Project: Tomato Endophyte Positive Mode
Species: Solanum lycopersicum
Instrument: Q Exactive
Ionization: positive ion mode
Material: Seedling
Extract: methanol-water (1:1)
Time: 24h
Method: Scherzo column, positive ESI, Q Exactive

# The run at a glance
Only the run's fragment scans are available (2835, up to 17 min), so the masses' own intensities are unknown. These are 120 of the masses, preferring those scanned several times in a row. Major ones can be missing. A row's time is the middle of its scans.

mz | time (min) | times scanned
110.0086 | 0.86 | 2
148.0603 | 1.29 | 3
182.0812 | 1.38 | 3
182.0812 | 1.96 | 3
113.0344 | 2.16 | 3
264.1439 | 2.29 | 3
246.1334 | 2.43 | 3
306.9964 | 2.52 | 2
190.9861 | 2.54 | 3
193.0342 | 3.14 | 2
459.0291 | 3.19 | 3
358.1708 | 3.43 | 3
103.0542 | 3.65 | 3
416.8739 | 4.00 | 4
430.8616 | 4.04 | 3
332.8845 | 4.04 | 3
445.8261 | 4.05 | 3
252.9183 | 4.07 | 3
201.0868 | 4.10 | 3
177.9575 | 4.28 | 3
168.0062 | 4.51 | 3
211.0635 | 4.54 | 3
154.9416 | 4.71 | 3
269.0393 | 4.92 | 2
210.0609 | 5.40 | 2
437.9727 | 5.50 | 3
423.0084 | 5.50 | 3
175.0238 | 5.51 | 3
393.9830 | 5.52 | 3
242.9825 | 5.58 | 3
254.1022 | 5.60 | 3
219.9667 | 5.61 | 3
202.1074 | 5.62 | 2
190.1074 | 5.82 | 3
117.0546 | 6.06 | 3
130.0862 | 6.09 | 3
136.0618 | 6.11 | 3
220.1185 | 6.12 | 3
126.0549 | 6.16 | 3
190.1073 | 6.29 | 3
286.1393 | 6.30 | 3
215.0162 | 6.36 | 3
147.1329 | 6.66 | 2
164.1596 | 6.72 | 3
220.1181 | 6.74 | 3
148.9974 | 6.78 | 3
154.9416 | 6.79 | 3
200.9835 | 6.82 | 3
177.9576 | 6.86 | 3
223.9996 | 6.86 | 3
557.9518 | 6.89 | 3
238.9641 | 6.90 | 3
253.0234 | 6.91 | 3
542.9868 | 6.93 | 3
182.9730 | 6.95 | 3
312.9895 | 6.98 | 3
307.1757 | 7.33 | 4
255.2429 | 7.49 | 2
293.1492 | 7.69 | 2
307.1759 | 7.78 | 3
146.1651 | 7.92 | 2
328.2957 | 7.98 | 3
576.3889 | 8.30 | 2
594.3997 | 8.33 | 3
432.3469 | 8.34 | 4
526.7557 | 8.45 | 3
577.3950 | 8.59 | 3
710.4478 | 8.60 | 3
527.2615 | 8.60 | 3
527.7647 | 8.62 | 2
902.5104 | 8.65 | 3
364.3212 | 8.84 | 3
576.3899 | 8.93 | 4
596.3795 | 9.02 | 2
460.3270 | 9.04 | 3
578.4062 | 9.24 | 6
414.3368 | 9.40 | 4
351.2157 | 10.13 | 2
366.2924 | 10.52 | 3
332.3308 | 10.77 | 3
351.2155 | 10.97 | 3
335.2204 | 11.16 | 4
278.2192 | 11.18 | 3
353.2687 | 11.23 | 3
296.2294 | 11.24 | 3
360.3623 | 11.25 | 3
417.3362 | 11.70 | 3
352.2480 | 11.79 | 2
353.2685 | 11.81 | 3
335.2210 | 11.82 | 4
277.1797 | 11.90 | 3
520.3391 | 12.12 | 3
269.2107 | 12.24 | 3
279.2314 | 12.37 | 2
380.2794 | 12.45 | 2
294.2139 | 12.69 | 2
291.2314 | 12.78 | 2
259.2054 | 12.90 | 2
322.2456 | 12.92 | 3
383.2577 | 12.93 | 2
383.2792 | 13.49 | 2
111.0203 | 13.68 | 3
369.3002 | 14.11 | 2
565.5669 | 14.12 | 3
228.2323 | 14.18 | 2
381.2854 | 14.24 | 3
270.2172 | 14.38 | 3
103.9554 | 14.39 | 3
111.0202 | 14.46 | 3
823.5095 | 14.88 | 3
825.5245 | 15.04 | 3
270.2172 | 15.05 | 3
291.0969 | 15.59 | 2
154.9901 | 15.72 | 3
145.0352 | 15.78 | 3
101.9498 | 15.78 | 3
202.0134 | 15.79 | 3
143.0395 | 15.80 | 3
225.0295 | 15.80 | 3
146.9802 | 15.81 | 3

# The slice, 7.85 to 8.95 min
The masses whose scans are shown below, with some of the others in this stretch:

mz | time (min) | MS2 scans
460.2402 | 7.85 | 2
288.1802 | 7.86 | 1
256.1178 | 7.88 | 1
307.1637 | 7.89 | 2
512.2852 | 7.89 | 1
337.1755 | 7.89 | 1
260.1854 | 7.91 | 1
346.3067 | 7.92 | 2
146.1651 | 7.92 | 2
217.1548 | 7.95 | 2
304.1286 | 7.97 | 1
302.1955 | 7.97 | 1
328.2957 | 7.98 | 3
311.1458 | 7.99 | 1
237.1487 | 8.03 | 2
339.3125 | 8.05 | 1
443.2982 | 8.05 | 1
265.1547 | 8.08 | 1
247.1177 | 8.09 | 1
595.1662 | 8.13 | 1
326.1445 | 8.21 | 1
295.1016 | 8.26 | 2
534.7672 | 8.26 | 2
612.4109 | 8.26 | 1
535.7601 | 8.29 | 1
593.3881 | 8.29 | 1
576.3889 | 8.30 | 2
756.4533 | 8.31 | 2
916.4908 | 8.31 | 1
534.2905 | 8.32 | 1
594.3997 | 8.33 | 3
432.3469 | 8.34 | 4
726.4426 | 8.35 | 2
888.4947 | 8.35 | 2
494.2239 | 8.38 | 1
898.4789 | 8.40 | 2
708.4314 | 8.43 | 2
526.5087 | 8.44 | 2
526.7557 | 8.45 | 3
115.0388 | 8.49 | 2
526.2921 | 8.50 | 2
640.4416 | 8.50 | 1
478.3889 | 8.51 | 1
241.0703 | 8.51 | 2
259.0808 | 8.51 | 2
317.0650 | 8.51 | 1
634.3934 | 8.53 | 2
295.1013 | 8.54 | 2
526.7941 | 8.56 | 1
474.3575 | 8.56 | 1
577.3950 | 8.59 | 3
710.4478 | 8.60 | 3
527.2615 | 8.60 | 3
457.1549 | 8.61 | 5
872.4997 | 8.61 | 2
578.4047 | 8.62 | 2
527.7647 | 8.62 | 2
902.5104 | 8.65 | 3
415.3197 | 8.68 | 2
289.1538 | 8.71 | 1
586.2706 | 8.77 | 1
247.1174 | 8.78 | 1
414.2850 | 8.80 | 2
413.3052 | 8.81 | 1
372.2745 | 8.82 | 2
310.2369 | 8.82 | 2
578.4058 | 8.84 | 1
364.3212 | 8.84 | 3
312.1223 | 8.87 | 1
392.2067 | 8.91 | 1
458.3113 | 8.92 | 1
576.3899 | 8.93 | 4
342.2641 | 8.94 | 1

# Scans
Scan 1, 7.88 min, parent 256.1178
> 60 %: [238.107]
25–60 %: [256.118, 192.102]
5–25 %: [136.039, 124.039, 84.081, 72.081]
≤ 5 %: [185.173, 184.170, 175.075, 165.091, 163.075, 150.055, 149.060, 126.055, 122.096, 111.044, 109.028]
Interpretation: Likely formula C12H17NO5 ([M+H]+, ion C12H18NO5+). (p = 0.98). Class: Carboxylic acids and derivatives.
Peak formulas, by exact mass: 256.118 C12H18NO5+ (precursor) | 238.107 C12H16NO4+ (H2O lost) | 192.102 C11H14NO2+ (CH2O2 + H2O lost) | 149.060 C9H9O2+ | 136.039 C7H6NO2+ | 124.039 C6H6NO2+ | 84.081 C5H10N+ | 72.081 C4H10N+

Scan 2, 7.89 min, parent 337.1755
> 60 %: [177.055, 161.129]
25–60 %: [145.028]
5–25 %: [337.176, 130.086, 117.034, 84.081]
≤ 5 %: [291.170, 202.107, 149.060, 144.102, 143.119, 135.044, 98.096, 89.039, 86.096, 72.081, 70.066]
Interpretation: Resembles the [M+H]+ spectrum of Diferuloyl putrescine (COc1cc(C=CC(=O)NCCCCNC(=O)C=Cc2ccc(O)c(OC)c2)ccc1O, m/z 441.2020); the precursor differs by -C7H4O. Ion C17H25N2O5+, neutral C17H24N2O5. The formula is firmer than the structure.
Peak formulas, by exact mass: 337.176 C17H25N2O5+ (precursor) | 177.055 C10H9O3+ | 161.129 C7H17N2O2+ | 149.060 C9H9O2+ | 145.028 C9H5O2+ | 144.102 C7H14NO2+ | 143.119 C7H15N2O+ | 117.034 C8H5O+

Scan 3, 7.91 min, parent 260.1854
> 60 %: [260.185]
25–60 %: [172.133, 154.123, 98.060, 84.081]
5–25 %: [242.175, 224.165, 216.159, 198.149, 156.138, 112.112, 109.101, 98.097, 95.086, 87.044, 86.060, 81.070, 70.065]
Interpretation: Composition C13H26NO4+; not identified further. (p = 0.99). Class: Carboxylic acids and derivatives.
Peak formulas, by exact mass: 260.185 C13H26NO4+ (precursor) | 242.175 C13H24NO3+ (H2O lost) | 224.165 C13H22NO2+ (2 H2O lost) | 216.159 C11H22NO3+ (C2H4O lost) | 198.149 C11H20NO2+ (C2H6O2 lost) | 172.133 C9H18NO2+ (C4H8O2 lost) | 156.138 C9H18NO+ | 154.123 C9H16NO+ | 112.112 C7H14N+ | 109.101 C8H13+ | 98.097 C6H12N+ | 98.060 C5H8NO+ | 95.086 C7H11+ | 87.044 C4H7O2+ | 86.060 C4H8NO+ | 84.081 C5H10N+ | 81.070 C6H9+ | 70.065 C4H8N+

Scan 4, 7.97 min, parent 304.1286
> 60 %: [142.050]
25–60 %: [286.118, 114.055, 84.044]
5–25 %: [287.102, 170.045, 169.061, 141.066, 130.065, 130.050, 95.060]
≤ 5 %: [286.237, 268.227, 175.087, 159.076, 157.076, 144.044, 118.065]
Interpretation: Likely formula C15H17N3O4 ([M+H]+, ion C15H18N3O4+). (p = 0.93). Class: Carboxylic acids and derivatives.
Chance of each structure for C15H17N3O4 [M+H]+: NC(=O)CCC(NCC(=O)c1c[nH]c2ccccc12)C(=O)O (in silico), p=22% | something else, p=78%
Peak formulas, by exact mass: 287.102 C15H15N2O4+ (NH3 lost) | 286.118 C15H16N3O3+ (H2O lost) | 175.087 C10H11N2O+ | 170.045 C7H8NO4+ | 169.061 C7H9N2O3+ | 157.076 C10H9N2+ | 144.044 C9H6NO+ | 142.050 C6H8NO3+ | 141.066 C6H9N2O2+ | 130.065 C9H8N+ | 130.050 C5H8NO3+ | 114.055 C5H8NO2+ | 95.060 C5H7N2+ | 84.044 C4H6NO+

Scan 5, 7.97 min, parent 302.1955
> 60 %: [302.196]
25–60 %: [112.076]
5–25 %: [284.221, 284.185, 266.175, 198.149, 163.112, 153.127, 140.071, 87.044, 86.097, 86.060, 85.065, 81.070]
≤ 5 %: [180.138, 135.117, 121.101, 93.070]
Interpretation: Tentative composition C15H28NO5+. (p = 0.74).
Peak formulas, by exact mass: 302.196 C15H28NO5+ (precursor) | 284.185 C15H26NO4+ (H2O lost) | 266.175 C15H24NO3+ (2 H2O lost) | 198.149 C11H20NO2+ | 180.138 C11H18NO+ | 163.112 C11H15O+ | 153.127 C10H17O+ | 140.071 C7H10NO2+ | 135.117 C10H15+ | 121.101 C9H13+ | 112.076 C6H10NO+ | 93.070 C7H9+ | 87.044 C4H7O2+ | 86.097 C5H12N+ | 86.060 C4H8NO+ | 85.065 C5H9O+ | 81.070 C6H9+

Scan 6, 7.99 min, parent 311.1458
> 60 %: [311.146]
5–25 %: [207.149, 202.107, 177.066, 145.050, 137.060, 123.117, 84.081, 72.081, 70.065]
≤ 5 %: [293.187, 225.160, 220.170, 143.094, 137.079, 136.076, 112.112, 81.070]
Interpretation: Small ions: 136.076 C8H10NO+, 123.117 C9H15+, 84.081 C5H10N+, 81.070 C6H9+, 72.081 C4H10N+, 70.065 C4H8N+. Commonly read as 136.076 (tyrosine immonium), 84.081 (lysine or pipecolate immonium), 70.065 (proline immonium), though other structures fit. No formula scored well. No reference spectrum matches.

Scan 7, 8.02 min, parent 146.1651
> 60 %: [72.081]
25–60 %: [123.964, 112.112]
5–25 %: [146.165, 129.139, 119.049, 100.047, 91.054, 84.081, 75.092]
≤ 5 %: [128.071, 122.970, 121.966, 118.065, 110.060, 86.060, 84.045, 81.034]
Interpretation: [M+H]+ of C7H19N3, probably spermidine, NCCCCNCCCN. (p = 0.87). Class: Organonitrogen compounds. This scan alone may not settle the call.
Chance of each structure for C7H19N3 [M+H]+: spermidine, NCCCCNCCCN, p=87% | something else, p=13%
Peak formulas, by exact mass: 146.165 C7H20N3+ (precursor) | 129.139 C7H17N2+ (NH3 lost) | 75.092 C3H11N2+ (C4H9N lost) | 72.081 C4H10N+ from *CCCCN

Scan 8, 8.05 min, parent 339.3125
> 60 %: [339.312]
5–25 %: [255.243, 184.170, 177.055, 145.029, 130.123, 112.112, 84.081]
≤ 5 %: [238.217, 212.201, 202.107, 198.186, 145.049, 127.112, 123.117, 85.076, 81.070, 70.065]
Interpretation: Small ions: 130.123 C7H16NO+, 127.112 C8H15O+, 123.117 C9H15+, 112.112 C7H14N+, 85.076 C4H9N2+, 84.081 C5H10N+, 81.070 C6H9+, 70.065 C4H8N+. Commonly read as 84.081 (lysine or pipecolate immonium), 70.065 (proline immonium), though other structures fit. No formula scored well. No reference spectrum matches.

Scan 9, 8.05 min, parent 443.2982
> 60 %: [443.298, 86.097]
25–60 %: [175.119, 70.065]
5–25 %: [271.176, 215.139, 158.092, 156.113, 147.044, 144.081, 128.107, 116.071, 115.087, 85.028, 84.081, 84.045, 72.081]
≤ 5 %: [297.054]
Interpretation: Likely formula C20H38N6O5 ([M+H]+, ion C20H39N6O5+). (p = 0.93).
Peak formulas, by exact mass: 443.298 C20H39N6O5+ (precursor) | 271.176 C12H23N4O3+ | 215.139 C10H19N2O3+ | 175.119 C6H15N4O2+ | 158.092 C6H12N3O2+ | 156.113 C7H14N3O+ | 147.044 C9H7O2+ | 144.081 C10H10N+ | 128.107 C7H14NO+ | 116.071 C5H10NO2+ | 115.087 C5H11N2O+ | 86.097 C5H12N+ | 85.028 C4H5O2+ | 84.081 C5H10N+ | 84.045 C4H6NO+ | 72.081 C4H10N+ | 70.065 C4H8N+

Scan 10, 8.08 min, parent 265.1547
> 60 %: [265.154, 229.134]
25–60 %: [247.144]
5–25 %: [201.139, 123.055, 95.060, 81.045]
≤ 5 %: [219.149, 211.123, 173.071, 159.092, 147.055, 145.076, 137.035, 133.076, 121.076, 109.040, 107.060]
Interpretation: Composition C14H21N2O3+; not identified further. (p = 0.99).
Peak formulas, by exact mass: 265.154 C14H21N2O3+ (precursor) | 247.144 C14H19N2O2+ (H2O lost) | 229.134 C14H17N2O+ (2 H2O lost) | 219.149 C13H19N2O+ (CH2O2 lost) | 201.139 C13H17N2+ (CH2O2 + H2O lost) | 145.076 C9H9N2+ | 137.035 C6H5N2O2+ | 133.076 C8H9N2+ | 123.055 C6H7N2O+ | 121.076 C7H9N2+ | 107.060 C6H7N2+ | 95.060 C5H7N2+ | 81.045 C4H5N2+

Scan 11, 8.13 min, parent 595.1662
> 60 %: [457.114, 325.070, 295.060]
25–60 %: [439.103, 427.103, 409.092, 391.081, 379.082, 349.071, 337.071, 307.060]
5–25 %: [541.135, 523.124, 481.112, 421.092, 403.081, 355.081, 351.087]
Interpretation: [M+H]+ of Vicenin 2 (C27H30O15); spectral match. C1(c2c(O)c(C3OC(CO)C(O)C(O)C3O)c3oc(-c4ccc(O)cc4)cc(=O)c3c2O)OC(CO)C(O)C(O)C1O The isomer 5,7-dihydroxy-3-(4-hydroxyphenyl)-6,8-bis[3,4,5-trihydroxy-6-(hydroxymethyl)oxan-2-yl]chromen-4-one (O=c1c(-c2ccc(O)cc2)coc2c(C3OC(CO)C(O)C(O)C3O)c(O)c(C3OC(CO)C(O)C(O)C3O)c(O)c12) fits about as well. Class: Phenylpropanoids and polyketides > Flavonoids.
Peak formulas, by exact mass: 541.135 C27H25O12+ (3 H2O lost) | 523.124 C27H23O11+ | 481.112 C25H21O10+ | 457.114 C23H21O10+ | 427.103 C22H19O9+ | 355.081 C19H15O7+ | 351.087 C20H15O6+ | 337.071 C19H13O6+ | 325.070 C18H13O6+ | 307.060 C18H11O5+ | 295.060 C17H11O5+

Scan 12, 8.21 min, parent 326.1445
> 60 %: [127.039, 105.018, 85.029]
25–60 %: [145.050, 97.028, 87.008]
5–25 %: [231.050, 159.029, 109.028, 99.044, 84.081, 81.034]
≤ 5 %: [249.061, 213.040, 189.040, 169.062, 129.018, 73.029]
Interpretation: Likely formula C12H20O9 ([M+NH4]+, ion C12H24NO9+). (p = 0.99). Class: Organooxygen compounds.
Chance of each structure for C12H20O9 [M+NH4]+: CC(C)OC1OC(COC(=O)CC(=O)O)C(O)C(O)C1O (in silico), p=15% | CCCOC1OC(COC(=O)CC(=O)O)C(O)C(O)C1O (in silico), p=7% | something else, p=78%
Peak formulas, by exact mass: 249.061 C9H13O8+ | 231.050 C9H11O7+ | 159.029 C6H7O5+ | 145.050 C6H9O4+ | 127.039 C6H7O3+ | 109.028 C6H5O2+ | 105.018 C3H5O4+ | 99.044 C5H7O2+ | 97.028 C5H5O2+ | 87.008 C3H3O3+ | 85.029 C4H5O2+ | 81.034 C5H5O+ | 73.029 C3H5O2+

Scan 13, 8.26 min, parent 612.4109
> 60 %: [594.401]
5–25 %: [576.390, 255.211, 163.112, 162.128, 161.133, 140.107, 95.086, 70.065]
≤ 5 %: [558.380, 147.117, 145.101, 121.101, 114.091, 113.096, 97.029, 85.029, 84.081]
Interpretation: Tentative composition C33H58NO9+. (p = 0.67).
Peak formulas, by exact mass: 594.401 C33H56NO8+ (H2O lost) | 576.390 C33H54NO7+ (2 H2O lost) | 255.211 C19H27+ | 163.112 C11H15O+ | 162.128 C11H16N+ | 161.133 C12H17+ | 147.117 C11H15+ | 140.107 C8H14NO+ | 113.096 C7H13O+ | 97.029 C5H5O2+ | 95.086 C7H11+ | 85.029 C4H5O2+ | 84.081 C5H10N+ | 70.065 C4H8N+

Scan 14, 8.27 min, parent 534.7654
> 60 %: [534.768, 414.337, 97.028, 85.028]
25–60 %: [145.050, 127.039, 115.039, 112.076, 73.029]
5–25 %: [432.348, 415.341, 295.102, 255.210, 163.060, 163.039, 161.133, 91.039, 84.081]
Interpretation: Small ions: 161.133 C12H17+, 127.039 C6H7O3+, 115.039 C5H7O3+, 112.076 C6H10NO+, 97.028 C5H5O2+, 91.039 C3H7O3+, 85.028 C4H5O2+, 84.081 C5H10N+, 73.029 C3H5O2+. Commonly read as 84.081 (lysine or pipecolate immonium), though other structures fit. No formula scored well. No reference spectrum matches.

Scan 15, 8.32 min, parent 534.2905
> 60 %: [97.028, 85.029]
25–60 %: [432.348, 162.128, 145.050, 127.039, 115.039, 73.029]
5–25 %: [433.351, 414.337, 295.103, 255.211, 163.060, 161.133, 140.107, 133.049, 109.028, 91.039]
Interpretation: Composition C25H44NO11+; not identified further. (p = 0.97).
Peak formulas, by exact mass: 295.103 C11H19O9+ | 255.211 C19H27+ | 163.060 C6H11O5+ | 162.128 C11H16N+ | 161.133 C12H17+ | 145.050 C6H9O4+ | 133.049 C5H9O4+ | 127.039 C6H7O3+ | 115.039 C5H7O3+ | 109.028 C6H5O2+ | 97.028 C5H5O2+ | 91.039 C3H7O3+ | 85.029 C4H5O2+ | 73.029 C3H5O2+

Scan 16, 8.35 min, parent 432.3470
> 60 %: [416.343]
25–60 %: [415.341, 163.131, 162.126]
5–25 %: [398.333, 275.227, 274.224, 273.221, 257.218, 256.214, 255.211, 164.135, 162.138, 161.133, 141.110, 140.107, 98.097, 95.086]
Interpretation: Likely formula C27H45NO3 ([M+H]+, ion C27H46NO3+). Some main peaks are unassigned, so the spectrum may be mixed.

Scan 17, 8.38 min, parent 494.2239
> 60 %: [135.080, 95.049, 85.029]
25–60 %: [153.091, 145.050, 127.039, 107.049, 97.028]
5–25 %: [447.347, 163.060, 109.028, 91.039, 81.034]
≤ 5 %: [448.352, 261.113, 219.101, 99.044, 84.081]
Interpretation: Likely formula C21H32O12 ([M+NH4]+, ion C21H36NO12+). (p = 1.00).
Peak formulas, by exact mass: 163.060 C6H11O5+ | 153.091 C9H13O2+ | 145.050 C6H9O4+ | 135.080 C9H11O+ | 127.039 C6H7O3+ | 109.028 C6H5O2+ | 107.049 C7H7O+ | 99.044 C5H7O2+ | 97.028 C5H5O2+ | 95.049 C6H7O+ | 91.039 C3H7O3+ | 85.029 C4H5O2+ | 81.034 C5H5O+

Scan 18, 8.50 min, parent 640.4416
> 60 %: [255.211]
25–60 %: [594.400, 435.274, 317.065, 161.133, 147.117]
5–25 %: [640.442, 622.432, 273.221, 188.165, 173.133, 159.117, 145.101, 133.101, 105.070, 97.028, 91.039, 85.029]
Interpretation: Tentative composition C35H62NO9+. (p = 0.74).
Peak formulas, by exact mass: 640.442 C35H62NO9+ (precursor) | 622.432 C35H60NO8+ (H2O lost) | 594.400 C33H56NO8+ (C2H6O lost) | 435.274 C25H39O6+ | 273.221 C19H29O+ | 255.211 C19H27+ | 188.165 C10H22NO2+ | 173.133 C13H17+ | 161.133 C12H17+ | 159.117 C12H15+ | 147.117 C11H15+ | 145.101 C11H13+ | 133.101 C10H13+ | 105.070 C8H9+ | 97.028 C5H5O2+ | 91.039 C3H7O3+ | 85.029 C4H5O2+

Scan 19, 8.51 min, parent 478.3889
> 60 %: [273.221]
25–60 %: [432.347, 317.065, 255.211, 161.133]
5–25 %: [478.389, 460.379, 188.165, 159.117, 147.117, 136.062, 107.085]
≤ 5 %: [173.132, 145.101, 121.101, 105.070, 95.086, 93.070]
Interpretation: Composition C29H52NO4+; not identified further. (p = 0.99). Class: Steroids and steroid derivatives.
Peak formulas, by exact mass: 478.389 C29H52NO4+ (precursor) | 460.379 C29H50NO3+ (H2O lost) | 432.347 C27H46NO3+ (C2H6O lost) | 273.221 C19H29O+ | 255.211 C19H27+ | 188.165 C10H22NO2+ | 173.132 C13H17+ | 161.133 C12H17+ | 159.117 C12H15+ | 147.117 C11H15+ | 107.085 C8H11+ | 105.070 C8H9+ | 95.086 C7H11+

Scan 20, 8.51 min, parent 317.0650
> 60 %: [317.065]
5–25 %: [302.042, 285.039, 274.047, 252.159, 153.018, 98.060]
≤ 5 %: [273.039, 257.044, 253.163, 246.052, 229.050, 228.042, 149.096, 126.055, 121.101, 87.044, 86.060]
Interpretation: Composition C16H13O7+; not identified further. (p = 1.00).
Peak formulas, by exact mass: 317.065 C16H13O7+ (precursor) | 302.042 C15H10O7+• | 285.039 C15H9O6+ (CH4O lost) | 274.047 C14H10O6+• | 273.039 C14H9O6+ (C2H4O lost) | 257.044 C14H9O5+ (C2H4O2 lost) | 229.050 C13H9O4+ (C3H4O3 lost) | 153.018 C7H5O4+ | 87.044 C4H7O2+

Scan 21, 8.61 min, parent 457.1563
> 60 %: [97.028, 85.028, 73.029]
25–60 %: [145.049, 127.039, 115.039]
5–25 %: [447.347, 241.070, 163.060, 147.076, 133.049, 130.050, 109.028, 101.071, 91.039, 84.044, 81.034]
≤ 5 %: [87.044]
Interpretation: Composition C17H29O14+; not identified further. (p = 0.98). Class: Organooxygen compounds.
Peak formulas, by exact mass: 241.070 C11H13O6+ | 163.060 C6H11O5+ | 145.049 C6H9O4+ | 133.049 C5H9O4+ | 127.039 C6H7O3+ | 115.039 C5H7O3+ | 109.028 C6H5O2+ | 97.028 C5H5O2+ | 91.039 C3H7O3+ | 87.044 C4H7O2+ | 85.028 C4H5O2+ | 81.034 C5H5O+ | 73.029 C3H5O2+

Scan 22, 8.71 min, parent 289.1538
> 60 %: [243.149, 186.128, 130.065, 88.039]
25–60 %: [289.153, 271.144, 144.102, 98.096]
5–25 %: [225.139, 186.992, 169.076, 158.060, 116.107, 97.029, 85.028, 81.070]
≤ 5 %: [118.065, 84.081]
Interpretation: Likely formula C16H20N2O3 ([M+H]+, ion C16H21N2O3+). (p = 0.97).
Chance of each structure for C16H20N2O3 [M+H]+: CC(C)CC(NCC(=O)c1c[nH]c2ccccc12)C(=O)O (in silico), p=17% | something else, p=83%
Peak formulas, by exact mass: 289.153 C16H21N2O3+ (precursor) | 271.144 C16H19N2O2+ (H2O lost) | 243.149 C15H19N2O+ (CH2O2 lost) | 225.139 C15H17N2+ (CH2O2 + H2O lost) | 186.128 C13H16N+ | 169.076 C11H9N2+ | 158.060 C10H8NO+ | 144.102 C7H14NO2+ | 130.065 C9H8N+ | 118.065 C8H8N+ | 116.107 C6H14NO+ | 98.096 C6H12N+ | 97.029 C5H5O2+ | 88.039 C3H6NO2+ | 85.028 C4H5O2+ | 84.081 C5H10N+ | 81.070 C6H9+

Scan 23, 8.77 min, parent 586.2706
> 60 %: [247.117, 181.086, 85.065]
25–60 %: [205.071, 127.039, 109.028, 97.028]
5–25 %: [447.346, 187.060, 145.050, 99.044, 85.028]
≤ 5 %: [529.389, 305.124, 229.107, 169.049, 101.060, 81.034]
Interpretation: Likely formula C24H40O15 ([M+NH4]+, ion C24H44NO15+). (p = 0.99).
Peak formulas, by exact mass: 305.124 C13H21O8+ | 247.117 C11H19O6+ | 229.107 C11H17O5+ | 205.071 C8H13O6+ | 187.060 C8H11O5+ | 181.086 C10H13O3+ | 145.050 C6H9O4+ | 127.039 C6H7O3+ | 109.028 C6H5O2+ | 99.044 C5H7O2+ | 97.028 C5H5O2+ | 85.065 C5H9O+ | 85.028 C4H5O2+

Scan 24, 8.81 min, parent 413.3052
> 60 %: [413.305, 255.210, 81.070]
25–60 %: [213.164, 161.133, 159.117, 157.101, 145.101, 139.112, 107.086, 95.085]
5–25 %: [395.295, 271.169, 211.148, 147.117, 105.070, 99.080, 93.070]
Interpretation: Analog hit: 9-acetyl-17-hydroxy-10,14-dimethyl-20-oxahexacyclo[11.9.0.0<2,10>.0<4,9>.0<14, 19>.0<19,21>]docosane | CC(=O)C12CCCCC1CC1C3CC4OC45CC(O)CCC5(C)C3CCC12C | [M+H-H2O]+ | delta +44.0262 | +C2H4O. That gives C27H41O3+. Treat the relationship as a lead only.
Peak formulas, by exact mass: 413.305 C27H41O3+ (precursor) | 395.295 C27H39O2+ (H2O lost) | 213.164 C16H21+ | 211.148 C16H19+ | 161.133 C12H17+ | 159.117 C12H15+ | 157.101 C12H13+ | 147.117 C11H15+ | 145.101 C11H13+ | 139.112 C9H15O+ | 107.086 C8H11+ | 105.070 C8H9+ | 95.085 C7H11+ | 93.070 C7H9+ | 81.070 C6H9+

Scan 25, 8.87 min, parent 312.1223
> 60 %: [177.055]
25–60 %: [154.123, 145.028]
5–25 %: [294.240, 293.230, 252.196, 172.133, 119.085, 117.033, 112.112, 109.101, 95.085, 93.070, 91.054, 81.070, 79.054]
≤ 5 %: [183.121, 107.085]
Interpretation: Tentative composition C18H18NO4+. Another ion of the same compound would help confirm this. (p = 0.68).
Peak formulas, by exact mass: 177.055 C10H9O3+ | 145.028 C9H5O2+ | 119.085 C9H11+ | 117.033 C8H5O+ | 109.101 C8H13+ | 107.085 C8H11+ | 95.085 C7H11+ | 93.070 C7H9+ | 91.054 C7H7+ | 81.070 C6H9+ | 79.054 C6H7+

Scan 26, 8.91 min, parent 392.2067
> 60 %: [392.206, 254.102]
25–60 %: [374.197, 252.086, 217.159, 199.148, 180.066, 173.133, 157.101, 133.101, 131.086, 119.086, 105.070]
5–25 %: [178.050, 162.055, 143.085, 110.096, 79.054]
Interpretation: Likely formula C21H29NO6 ([M+H]+, ion C21H30NO6+). (p = 0.76).
Peak formulas, by exact mass: 392.206 C21H30NO6+ (precursor) | 374.197 C21H28NO5+ (H2O lost) | 254.102 C12H16NO5+ | 252.086 C12H14NO5+ | 217.159 C15H21O+ | 199.148 C15H19+ | 180.066 C9H10NO3+ | 178.050 C9H8NO3+ | 173.133 C13H17+ | 162.055 C9H8NO2+ | 157.101 C12H13+ | 143.085 C11H11+ | 133.101 C10H13+ | 131.086 C10H11+ | 119.086 C9H11+ | 110.096 C7H12N+ | 105.070 C8H9+ | 79.054 C6H7+

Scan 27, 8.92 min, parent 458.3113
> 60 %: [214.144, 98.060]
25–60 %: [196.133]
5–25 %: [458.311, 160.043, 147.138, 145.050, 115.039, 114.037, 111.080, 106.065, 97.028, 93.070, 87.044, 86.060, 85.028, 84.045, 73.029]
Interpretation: Tentative composition C24H44NO7+. (p = 0.52).
Peak formulas, by exact mass: 458.311 C24H44NO7+ (precursor) | 214.144 C11H20NO3+ | 196.133 C11H18NO2+ | 147.138 C8H19O2+ | 145.050 C6H9O4+ | 115.039 C5H7O3+ | 111.080 C7H11O+ | 106.065 C7H8N+ | 98.060 C5H8NO+ | 97.028 C5H5O2+ | 93.070 C7H9+ | 87.044 C4H7O2+ | 86.060 C4H8NO+ | 85.028 C4H5O2+ | 84.045 C4H6NO+ | 73.029 C3H5O2+

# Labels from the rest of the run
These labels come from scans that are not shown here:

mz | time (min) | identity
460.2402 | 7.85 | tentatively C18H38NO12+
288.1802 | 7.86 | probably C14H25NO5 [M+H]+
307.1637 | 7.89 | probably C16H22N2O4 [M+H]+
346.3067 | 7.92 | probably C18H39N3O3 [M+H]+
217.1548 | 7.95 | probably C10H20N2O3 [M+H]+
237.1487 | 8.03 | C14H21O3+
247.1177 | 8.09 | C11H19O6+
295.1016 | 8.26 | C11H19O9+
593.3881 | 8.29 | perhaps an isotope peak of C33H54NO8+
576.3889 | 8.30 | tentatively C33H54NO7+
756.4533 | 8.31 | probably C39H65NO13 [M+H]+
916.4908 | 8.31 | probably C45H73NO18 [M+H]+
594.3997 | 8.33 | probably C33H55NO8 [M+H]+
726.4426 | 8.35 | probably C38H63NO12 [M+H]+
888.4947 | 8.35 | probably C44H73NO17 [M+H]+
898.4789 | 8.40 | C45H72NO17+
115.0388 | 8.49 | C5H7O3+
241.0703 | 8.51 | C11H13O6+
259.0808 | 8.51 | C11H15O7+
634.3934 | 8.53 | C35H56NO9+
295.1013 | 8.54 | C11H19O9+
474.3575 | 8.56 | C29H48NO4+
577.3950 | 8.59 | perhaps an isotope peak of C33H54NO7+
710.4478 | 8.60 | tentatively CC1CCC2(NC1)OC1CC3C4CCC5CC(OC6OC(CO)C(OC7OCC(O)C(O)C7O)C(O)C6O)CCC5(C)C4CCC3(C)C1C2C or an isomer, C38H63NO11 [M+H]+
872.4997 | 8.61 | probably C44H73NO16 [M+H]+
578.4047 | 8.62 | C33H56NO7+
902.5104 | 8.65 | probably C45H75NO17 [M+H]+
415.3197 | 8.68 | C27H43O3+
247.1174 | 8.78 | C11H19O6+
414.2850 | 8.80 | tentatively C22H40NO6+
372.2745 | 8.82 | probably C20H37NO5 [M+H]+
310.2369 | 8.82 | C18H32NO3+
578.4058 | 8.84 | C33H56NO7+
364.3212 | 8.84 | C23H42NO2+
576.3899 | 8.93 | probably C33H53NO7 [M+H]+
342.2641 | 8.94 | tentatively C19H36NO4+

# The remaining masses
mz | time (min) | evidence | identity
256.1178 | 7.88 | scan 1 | probably C12H17NO5 [M+H]+
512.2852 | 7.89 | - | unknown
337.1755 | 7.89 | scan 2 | probably C17H24N2O5 [M+H]+
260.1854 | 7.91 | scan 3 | C13H26NO4+
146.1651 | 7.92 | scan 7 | likely spermidine, C7H19N3 [M+H]+
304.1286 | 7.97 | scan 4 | probably C15H17N3O4 [M+H]+
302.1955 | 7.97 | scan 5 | tentatively C15H28NO5+
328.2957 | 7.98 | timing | probably [M+H-H2O]+ of the molecule that gives 346.3067 (C18H39N3O3)
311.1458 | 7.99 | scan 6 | unknown
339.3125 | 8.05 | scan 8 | unknown
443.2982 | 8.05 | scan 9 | probably C20H38N6O5 [M+H]+
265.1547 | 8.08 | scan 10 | C14H21N2O3+
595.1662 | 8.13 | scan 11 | putatively Vicenin 2 or an isomer, C27H30O15 [M+H]+
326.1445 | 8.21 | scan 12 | probably C12H20O9 [M+NH4]+
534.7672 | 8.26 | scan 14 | unknown
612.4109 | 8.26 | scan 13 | tentatively C33H58NO9+
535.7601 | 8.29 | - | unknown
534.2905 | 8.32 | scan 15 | C25H44NO11+
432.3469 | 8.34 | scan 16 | probably C27H45NO3 [M+H]+ (the spectrum may be mixed)
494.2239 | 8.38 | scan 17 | probably C21H32O12 [M+NH4]+
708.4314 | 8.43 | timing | probably [M+H-H2O]+ of the molecule that gives 726.4426 (C38H63NO12)
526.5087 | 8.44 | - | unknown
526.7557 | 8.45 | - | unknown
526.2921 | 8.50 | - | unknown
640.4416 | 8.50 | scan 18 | tentatively C35H62NO9+
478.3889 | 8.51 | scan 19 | C29H52NO4+
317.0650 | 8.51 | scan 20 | C16H13O7+
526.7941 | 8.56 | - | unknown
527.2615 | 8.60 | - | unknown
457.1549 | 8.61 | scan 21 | C17H29O14+
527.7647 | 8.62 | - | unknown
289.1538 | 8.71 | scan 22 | probably C16H20N2O3 [M+H]+
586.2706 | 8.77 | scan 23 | probably C24H40O15 [M+NH4]+
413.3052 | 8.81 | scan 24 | C27H41O3+
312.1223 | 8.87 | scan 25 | tentatively C18H18NO4+
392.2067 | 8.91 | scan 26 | probably C21H29NO6 [M+H]+
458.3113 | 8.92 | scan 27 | tentatively C24H44NO7+

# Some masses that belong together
- At 7.92 min, 2 masses probably come from one molecule, C18H39N3O3: 346.3067 [M+H]+ and 328.2957 [M+H-H2O]+.
- At 8.35 min, 2 masses probably come from one molecule, C38H63NO12: 726.4426 [M+H]+ and 708.4314 [M+H-H2O]+.